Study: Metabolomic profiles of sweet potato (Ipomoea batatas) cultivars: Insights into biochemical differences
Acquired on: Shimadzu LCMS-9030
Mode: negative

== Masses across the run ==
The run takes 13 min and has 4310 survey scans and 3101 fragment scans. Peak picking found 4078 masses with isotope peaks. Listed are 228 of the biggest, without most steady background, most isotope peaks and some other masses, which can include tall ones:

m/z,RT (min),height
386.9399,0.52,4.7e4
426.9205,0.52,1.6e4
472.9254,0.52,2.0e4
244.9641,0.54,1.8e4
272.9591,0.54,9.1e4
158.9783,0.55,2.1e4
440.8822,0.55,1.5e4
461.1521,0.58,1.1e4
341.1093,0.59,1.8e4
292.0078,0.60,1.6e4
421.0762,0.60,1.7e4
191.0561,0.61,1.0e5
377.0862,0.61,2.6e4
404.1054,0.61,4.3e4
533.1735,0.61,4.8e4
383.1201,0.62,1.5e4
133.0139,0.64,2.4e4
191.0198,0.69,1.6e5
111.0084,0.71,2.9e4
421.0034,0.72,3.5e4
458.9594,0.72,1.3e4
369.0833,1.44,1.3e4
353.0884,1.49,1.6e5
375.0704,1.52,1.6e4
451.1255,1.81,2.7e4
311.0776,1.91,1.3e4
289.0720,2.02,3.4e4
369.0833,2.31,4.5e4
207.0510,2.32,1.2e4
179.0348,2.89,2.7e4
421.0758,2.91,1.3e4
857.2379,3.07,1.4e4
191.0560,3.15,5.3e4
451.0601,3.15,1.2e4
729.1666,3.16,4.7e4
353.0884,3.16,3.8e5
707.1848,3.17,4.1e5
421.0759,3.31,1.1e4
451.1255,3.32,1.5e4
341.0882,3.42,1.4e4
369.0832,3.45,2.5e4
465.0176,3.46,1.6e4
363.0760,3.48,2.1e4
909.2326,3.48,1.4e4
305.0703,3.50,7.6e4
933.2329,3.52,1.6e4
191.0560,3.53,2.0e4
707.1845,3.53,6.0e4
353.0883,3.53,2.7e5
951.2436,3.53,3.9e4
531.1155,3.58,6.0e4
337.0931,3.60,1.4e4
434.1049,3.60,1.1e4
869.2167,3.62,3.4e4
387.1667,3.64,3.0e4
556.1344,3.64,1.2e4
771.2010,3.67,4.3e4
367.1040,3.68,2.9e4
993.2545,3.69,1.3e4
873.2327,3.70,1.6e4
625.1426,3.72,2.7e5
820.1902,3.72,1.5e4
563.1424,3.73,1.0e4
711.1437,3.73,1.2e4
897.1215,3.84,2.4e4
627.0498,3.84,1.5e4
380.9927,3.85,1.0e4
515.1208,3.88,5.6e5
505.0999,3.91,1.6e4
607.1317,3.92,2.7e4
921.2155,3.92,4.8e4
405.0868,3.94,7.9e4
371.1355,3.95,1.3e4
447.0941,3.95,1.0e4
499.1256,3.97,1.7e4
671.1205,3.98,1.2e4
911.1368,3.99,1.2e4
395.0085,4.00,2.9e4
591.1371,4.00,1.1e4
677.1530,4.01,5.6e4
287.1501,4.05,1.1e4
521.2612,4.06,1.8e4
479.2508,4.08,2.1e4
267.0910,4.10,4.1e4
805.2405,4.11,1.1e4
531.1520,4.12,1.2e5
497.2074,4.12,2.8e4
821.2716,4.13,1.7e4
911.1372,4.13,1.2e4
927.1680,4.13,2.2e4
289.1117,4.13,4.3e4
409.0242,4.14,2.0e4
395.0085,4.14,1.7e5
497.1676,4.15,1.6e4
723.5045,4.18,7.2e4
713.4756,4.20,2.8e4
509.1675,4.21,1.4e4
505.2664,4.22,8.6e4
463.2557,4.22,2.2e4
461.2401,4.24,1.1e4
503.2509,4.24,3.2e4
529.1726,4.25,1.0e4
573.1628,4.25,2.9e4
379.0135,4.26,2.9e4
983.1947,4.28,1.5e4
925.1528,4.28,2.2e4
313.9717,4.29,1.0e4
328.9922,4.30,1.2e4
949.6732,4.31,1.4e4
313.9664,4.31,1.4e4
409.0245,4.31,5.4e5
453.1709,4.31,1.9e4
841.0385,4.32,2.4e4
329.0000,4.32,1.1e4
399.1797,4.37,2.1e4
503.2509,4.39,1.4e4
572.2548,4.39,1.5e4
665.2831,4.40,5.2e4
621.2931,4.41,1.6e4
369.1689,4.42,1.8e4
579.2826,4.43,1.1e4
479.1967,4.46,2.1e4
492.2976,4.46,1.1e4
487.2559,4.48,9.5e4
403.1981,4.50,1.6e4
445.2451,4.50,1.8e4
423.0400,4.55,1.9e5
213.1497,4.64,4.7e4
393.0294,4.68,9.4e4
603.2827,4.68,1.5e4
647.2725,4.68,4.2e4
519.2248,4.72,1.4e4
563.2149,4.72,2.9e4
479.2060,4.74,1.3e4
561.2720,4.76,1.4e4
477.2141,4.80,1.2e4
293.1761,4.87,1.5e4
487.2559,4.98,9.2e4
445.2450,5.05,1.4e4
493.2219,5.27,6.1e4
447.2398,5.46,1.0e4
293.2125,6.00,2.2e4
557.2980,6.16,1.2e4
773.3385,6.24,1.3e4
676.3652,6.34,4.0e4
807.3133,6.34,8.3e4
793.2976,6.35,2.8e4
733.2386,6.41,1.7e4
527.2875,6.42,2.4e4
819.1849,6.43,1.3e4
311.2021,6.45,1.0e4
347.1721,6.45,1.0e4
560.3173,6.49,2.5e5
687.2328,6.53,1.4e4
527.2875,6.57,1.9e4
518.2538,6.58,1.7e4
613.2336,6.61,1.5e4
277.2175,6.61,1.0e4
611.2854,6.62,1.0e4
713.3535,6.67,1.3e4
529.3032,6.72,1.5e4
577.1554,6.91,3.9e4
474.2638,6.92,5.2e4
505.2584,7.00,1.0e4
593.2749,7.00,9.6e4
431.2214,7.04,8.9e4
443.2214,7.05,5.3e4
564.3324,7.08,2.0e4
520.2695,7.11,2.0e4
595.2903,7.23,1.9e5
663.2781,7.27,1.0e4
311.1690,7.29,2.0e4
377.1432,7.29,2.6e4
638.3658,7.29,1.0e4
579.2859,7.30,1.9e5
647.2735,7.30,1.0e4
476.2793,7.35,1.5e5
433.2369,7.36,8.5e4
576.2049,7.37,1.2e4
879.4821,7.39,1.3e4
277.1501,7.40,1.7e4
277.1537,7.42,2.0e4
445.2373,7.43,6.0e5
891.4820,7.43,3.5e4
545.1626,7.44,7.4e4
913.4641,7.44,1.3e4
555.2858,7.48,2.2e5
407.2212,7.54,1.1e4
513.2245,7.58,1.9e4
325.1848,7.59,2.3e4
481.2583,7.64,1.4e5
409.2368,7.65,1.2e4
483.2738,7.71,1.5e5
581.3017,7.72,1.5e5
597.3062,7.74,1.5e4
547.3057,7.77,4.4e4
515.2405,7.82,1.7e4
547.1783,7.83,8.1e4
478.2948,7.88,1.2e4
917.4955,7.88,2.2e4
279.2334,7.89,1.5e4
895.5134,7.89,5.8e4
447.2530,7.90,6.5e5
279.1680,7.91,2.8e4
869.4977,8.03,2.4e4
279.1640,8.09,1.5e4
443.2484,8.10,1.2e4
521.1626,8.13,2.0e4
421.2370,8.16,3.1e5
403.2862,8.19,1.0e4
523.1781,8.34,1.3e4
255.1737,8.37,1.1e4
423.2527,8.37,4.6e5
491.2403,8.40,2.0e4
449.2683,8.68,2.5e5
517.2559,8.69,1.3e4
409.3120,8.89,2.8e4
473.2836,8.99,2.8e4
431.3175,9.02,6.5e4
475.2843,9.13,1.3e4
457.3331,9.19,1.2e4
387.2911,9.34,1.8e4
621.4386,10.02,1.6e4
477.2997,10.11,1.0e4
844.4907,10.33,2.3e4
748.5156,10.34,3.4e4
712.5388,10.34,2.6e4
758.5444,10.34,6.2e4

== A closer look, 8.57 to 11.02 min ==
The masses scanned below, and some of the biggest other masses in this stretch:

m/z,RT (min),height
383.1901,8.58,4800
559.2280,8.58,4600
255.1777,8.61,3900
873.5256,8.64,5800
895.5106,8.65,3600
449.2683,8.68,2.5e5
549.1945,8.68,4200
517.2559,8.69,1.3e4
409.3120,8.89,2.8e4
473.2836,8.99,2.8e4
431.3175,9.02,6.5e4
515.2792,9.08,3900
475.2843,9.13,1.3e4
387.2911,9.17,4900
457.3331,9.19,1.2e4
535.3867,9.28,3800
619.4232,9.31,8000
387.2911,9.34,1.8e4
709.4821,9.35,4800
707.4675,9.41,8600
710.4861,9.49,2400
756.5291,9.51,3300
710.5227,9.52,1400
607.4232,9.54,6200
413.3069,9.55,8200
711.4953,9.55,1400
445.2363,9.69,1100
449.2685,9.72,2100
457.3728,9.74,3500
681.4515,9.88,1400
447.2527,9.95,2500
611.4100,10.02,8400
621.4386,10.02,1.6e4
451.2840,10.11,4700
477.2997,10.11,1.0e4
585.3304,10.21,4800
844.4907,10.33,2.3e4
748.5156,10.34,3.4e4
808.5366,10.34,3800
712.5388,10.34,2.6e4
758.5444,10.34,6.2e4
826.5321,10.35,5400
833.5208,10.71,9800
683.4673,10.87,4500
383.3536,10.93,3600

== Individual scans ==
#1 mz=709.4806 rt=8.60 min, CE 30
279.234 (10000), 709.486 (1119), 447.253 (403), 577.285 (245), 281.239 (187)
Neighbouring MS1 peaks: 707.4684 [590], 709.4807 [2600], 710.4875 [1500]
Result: Best ion formula, uncertain: C40H70O8P-.

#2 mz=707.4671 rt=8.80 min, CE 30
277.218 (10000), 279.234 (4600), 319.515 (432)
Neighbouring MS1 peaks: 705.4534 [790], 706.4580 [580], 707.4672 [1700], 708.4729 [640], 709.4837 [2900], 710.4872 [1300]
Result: C40H68O8P-; most likely C40H69O8P as [M-H]-. No structure assigned.
Peak assignments: 277.218 = C18H29O2-
Ranked candidates for C40H69O8P [M-H]-: 0.16 CCCCCC=CCC=CCC=CCCCCC(=O)OCC(COP(=O)(O)OC)OC(=O)CCCCCCCC=CCC=CCCCCC (in silico); 0.84 something else

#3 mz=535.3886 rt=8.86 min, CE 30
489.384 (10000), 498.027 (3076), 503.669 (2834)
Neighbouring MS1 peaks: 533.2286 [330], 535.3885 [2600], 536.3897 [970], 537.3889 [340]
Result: Best ion formula, uncertain: C28H55O9-. A better scan would help confirm this.

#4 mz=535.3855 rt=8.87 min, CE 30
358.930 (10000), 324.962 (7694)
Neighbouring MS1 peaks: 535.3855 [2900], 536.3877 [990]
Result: Best ion formula, uncertain: C28H55O9-. A better scan would help confirm this. Some main peaks are unassigned, so the spectrum may be mixed.

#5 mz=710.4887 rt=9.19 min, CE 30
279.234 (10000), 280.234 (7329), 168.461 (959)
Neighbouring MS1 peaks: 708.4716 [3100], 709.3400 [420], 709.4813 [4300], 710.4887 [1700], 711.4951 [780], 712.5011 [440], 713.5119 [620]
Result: The ion is C40H70O8P-. The selected precursor is its M+1 isotope peak.

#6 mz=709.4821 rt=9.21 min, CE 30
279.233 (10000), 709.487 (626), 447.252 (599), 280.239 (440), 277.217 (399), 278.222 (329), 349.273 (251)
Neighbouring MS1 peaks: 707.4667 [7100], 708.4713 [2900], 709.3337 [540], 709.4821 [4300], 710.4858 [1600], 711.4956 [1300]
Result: C40H71O8P, seen as [M-H]-: *OCC(COP(=O)(O)OC)O* with * = 2 chains, 36:4 in total.
Peak assignments: 277.217 = C18H29O2-; 279.233 = C18H31O2-; 447.252 = C22H40O7P-; 709.487 = C40H70O8P- precursor

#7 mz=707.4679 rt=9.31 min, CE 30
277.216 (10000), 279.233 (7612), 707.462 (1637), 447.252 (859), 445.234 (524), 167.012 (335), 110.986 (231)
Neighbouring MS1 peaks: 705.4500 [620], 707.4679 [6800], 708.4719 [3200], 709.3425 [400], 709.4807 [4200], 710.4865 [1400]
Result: C40H68O8P-; most likely C40H69O8P as [M-H]-. No structure assigned.
Peak assignments: 277.216 = C18H29O2-; 279.233 = C18H31O2-; 447.252 = C22H40O7P-; 707.462 = C40H68O8P- precursor
Ranked candidates for C40H69O8P [M-H]-: 0.16 CCCCCC=CCC=CCC=CCCCCC(=O)OCC(COP(=O)(O)OC)OC(=O)CCCCCCCC=CCC=CCCCCC (in silico); 0.84 something else

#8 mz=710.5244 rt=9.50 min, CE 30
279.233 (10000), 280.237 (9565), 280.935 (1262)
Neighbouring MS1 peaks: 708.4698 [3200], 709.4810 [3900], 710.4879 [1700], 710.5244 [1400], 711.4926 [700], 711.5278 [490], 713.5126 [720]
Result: Best ion formula, uncertain: C40H72NO9-. This ion alone may not settle the call. Some main peaks are unassigned, so the spectrum may be mixed. The spectrum may be mixed.

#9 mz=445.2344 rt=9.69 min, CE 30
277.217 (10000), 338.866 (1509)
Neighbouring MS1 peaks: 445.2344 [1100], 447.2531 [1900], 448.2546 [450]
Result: [M+Na-2H]- of C20H41O7P; a weak lead is CCCCCCCCCCCCCCCC(=O)OCC(O)COP(=O)(O)OC or something close to it. This ion alone may not settle the call.
Peak assignments: 277.217 = C18H29O2-

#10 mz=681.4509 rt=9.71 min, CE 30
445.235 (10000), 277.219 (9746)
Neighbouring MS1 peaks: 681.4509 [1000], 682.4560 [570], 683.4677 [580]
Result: CCC=CCC=CCC=CCCCCCCCC(=O)OC(COC(=O)CCCCCCCC=CCCCCCC)COP(=O)(O)OC or a close isomer (C38H67O8P, [M-H]-).
Peak assignments: 445.235 = C22H38O7P-
Ranked candidates for C38H67O8P [M-H]-: 0.13 CCC=CCC=CCC=CCCCCCCCC(=O)OC(COC(=O)CCCCCCCC=CCCCCCC)COP(=O)(O)OC; 0.06 CCC=CCC=CCC=CCCCCCCCC(=O)OCC(COP(=O)(O)OC)OC(=O)CCCCCCCC=CCCCCCC (in silico); 0.03 CCC=CCC=CCC=CCCCCCCCC(=O)OC(COC(=O)CCCCCCCC=CCCCCC)COP(=O)(O)OCC; 0.78 something else

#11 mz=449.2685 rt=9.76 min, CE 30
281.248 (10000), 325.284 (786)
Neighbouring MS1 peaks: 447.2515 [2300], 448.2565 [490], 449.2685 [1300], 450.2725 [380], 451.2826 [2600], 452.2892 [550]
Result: C22H42O7P-; most likely C22H43O7P as [M-H]-. No structure assigned. A better scan would help confirm this.
Peak assignments: 281.248 = C18H33O2-
Ranked candidates for C22H43O7P [M-H]-: 0.43 CCCCCCCCC=CCCCCCCCC(=O)OCC(O)COP(=O)(O)OC; 0.15 CCCCCCCCC=CCCCCCCCC(=O)OC(CO)COP(=O)(O)OC; 0.04 (2-methoxy-3-phosphonooxypropyl) (Z)-octadec-9-enoate, CCCCCCCCC=CCCCCCCCC(=O)OCC(COP(=O)(O)O)OC; 0.38 something else

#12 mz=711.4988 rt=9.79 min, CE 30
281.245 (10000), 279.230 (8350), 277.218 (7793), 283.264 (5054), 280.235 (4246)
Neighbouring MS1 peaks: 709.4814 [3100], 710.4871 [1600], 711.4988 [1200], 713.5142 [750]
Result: The ion is C40H72O8P-. A better scan would help confirm this. Some main peaks are unassigned, so the spectrum may be mixed.

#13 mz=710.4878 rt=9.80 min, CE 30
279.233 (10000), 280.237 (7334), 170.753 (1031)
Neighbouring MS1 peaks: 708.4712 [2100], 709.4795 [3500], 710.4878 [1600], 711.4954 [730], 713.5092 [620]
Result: Probably PA 37:4, C40H71O8P, as [M-H]-. The selected precursor is its M+1 isotope peak.

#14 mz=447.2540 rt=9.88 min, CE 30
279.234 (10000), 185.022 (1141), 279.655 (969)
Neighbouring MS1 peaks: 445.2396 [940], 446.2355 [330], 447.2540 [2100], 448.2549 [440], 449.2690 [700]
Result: The ion is C22H40O7P-.

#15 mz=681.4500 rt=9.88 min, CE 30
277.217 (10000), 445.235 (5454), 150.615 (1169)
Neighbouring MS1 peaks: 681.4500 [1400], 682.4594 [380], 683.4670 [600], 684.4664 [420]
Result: CCC=CCC=CCC=CCCCCCCCC(=O)OC(COC(=O)CCCCCCCC=CCCCCCC)COP(=O)(O)OC or a close isomer (C38H67O8P, [M-H]-).
Peak assignments: 277.217 = C18H29O2-; 445.235 = C22H38O7P-
Ranked candidates for C38H67O8P [M-H]-: 0.13 CCC=CCC=CCC=CCCCCCCCC(=O)OC(COC(=O)CCCCCCCC=CCCCCCC)COP(=O)(O)OC; 0.06 CCC=CCC=CCC=CCCCCCCCC(=O)OCC(COP(=O)(O)OC)OC(=O)CCCCCCCC=CCCCCCC (in silico); 0.03 CCC=CCC=CCC=CCCCCCCCC(=O)OC(COC(=O)CCCCCCCC=CCCCCC)COP(=O)(O)OCC; 0.78 something else

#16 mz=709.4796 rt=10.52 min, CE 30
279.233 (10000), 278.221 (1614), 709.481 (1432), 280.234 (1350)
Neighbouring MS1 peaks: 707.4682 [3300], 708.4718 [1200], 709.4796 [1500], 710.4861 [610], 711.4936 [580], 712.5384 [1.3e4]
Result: C40H70O8P-; most likely C40H71O8P as [M-H]-. No structure assigned.
Peak assignments: 279.233 = C18H31O2-; 709.481 = C40H70O8P- precursor
Ranked candidates for C40H71O8P [M-H]-: 0.25 CCC=CCC=CCC=CCCCCCCCC(=O)OC(COC(=O)CCCCCCCC=CCCCCCCCC)COP(=O)(O)OC; 0.07 CCC=CCC=CCC=CCCCCCCCCCC(=O)OC(COC(=O)CCCCCCCC=CCCCCCC)COP(=O)(O)OC; 0.06 CCCCC=CCC=CCCCCCCCC(=O)OCC(COP(=O)(O)OCC)OC(=O)CCCCCCCC=CCC=CCCCCC; 0.04 CCCC=CCC=CCCCCCCCC(=O)OCC(COP(=O)(O)OCCC)OC(=O)CCCCCCCC=CCC=CCCCCC; 0.58 something else

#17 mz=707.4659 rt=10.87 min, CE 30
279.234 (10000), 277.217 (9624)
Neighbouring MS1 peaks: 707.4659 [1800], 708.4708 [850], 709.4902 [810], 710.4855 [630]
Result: C40H68O8P-; most likely C40H69O8P as [M-H]-. No structure assigned. Likely class: Glycerophospholipids.
Peak assignments: 277.217 = C18H29O2-; 279.234 = C18H31O2-
Ranked candidates for C40H69O8P [M-H]-: 0.16 CCCCCC=CCC=CCC=CCCCCC(=O)OCC(COP(=O)(O)OC)OC(=O)CCCCCCCC=CCC=CCCCCC (in silico); 0.84 something else

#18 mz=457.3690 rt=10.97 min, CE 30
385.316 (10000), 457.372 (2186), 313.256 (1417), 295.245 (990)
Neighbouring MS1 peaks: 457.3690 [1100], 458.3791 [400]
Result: Best ion formula, uncertain: C30H49O3-. A better scan would help confirm this. Some main peaks are unassigned, so the spectrum may be mixed.

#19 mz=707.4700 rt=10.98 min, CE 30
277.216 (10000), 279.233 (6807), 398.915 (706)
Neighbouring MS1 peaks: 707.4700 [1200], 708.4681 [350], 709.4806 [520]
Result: C40H68O8P-; most likely C40H69O8P as [M-H]-. No structure assigned. Likely class: Glycerophospholipids. A better scan would help confirm this.
Peak assignments: 277.216 = C18H29O2-; 279.233 = C18H31O2-
Ranked candidates for C40H69O8P [M-H]-: 0.14 CCCCCC=CCC=CCC=CCCCCC(=O)OCC(COP(=O)(O)OC)OC(=O)CCCCCCCC=CCC=CCCCCC (in silico); 0.86 something else

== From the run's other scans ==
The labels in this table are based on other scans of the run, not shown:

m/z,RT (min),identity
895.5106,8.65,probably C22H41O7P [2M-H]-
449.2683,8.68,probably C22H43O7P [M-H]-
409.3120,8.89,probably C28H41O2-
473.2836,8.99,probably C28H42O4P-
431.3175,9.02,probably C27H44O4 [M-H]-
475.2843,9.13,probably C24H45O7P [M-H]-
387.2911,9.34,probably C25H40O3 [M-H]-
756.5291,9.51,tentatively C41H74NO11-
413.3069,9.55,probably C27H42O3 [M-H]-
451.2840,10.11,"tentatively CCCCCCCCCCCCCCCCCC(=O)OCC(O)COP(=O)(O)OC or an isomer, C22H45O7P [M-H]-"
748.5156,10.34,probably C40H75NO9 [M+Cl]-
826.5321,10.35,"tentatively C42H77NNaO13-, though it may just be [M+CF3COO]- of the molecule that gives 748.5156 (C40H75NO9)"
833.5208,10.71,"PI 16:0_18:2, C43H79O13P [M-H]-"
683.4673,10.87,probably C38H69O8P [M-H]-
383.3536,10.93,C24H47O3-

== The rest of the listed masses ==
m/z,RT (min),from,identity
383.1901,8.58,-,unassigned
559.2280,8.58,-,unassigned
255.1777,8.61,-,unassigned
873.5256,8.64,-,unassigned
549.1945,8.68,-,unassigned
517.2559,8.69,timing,probably [M-H+HCOONa]- of the molecule that gives 449.2683 (C22H43O7P)
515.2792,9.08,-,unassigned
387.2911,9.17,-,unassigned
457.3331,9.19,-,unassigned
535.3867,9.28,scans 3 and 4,tentatively C28H55O9-
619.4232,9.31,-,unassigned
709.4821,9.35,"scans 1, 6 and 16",probably C40H71O8P [M-H]-
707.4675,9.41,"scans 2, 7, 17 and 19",probably C40H69O8P [M-H]-
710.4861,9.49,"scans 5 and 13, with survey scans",probably an isotope peak of 709.4821
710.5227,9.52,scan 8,tentatively C40H72NO9- (the spectrum may be mixed)
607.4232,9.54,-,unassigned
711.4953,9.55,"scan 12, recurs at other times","probably C40H72O8P- (the spectrum may be mixed) (perhaps background, or a peak's tail)"
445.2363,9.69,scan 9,"tentatively CCCCCCCCCCCCCCCC(=O)OCC(O)COP(=O)(O)OC or an isomer, C20H41O7P [M+Na-2H]-"
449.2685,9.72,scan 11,probably C22H43O7P [M-H]-
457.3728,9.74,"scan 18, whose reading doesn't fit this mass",unassigned
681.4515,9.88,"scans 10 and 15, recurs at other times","CCC=CCC=CCC=CCCCCCCCC(=O)OC(COC(=O)CCCCCCCC=CCCCCCC)COP(=O)(O)OC or an isomer, C38H67O8P [M-H]- (perhaps background, or a peak's tail)"
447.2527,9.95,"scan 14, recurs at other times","probably C22H40O7P- (perhaps background, or a peak's tail)"
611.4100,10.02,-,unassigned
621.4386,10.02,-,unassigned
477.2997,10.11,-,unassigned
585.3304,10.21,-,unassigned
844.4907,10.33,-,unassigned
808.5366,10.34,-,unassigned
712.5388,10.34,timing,probably [M-H]- of the molecule that gives 748.5156 (C40H75NO9)
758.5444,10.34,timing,probably [M+HCOO]- of the molecule that gives 748.5156 (C40H75NO9)

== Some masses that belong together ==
- At 8.68 min, 2 masses probably come from one molecule, C22H43O7P: 449.2683 [M-H]- and 517.2559 [M-H+HCOONa]-.
- At 10.34 min, 3 masses probably come from one molecule, C40H75NO9: 748.5156 [M+Cl]-, 712.5388 [M-H]- and 758.5444 [M+HCOO]-.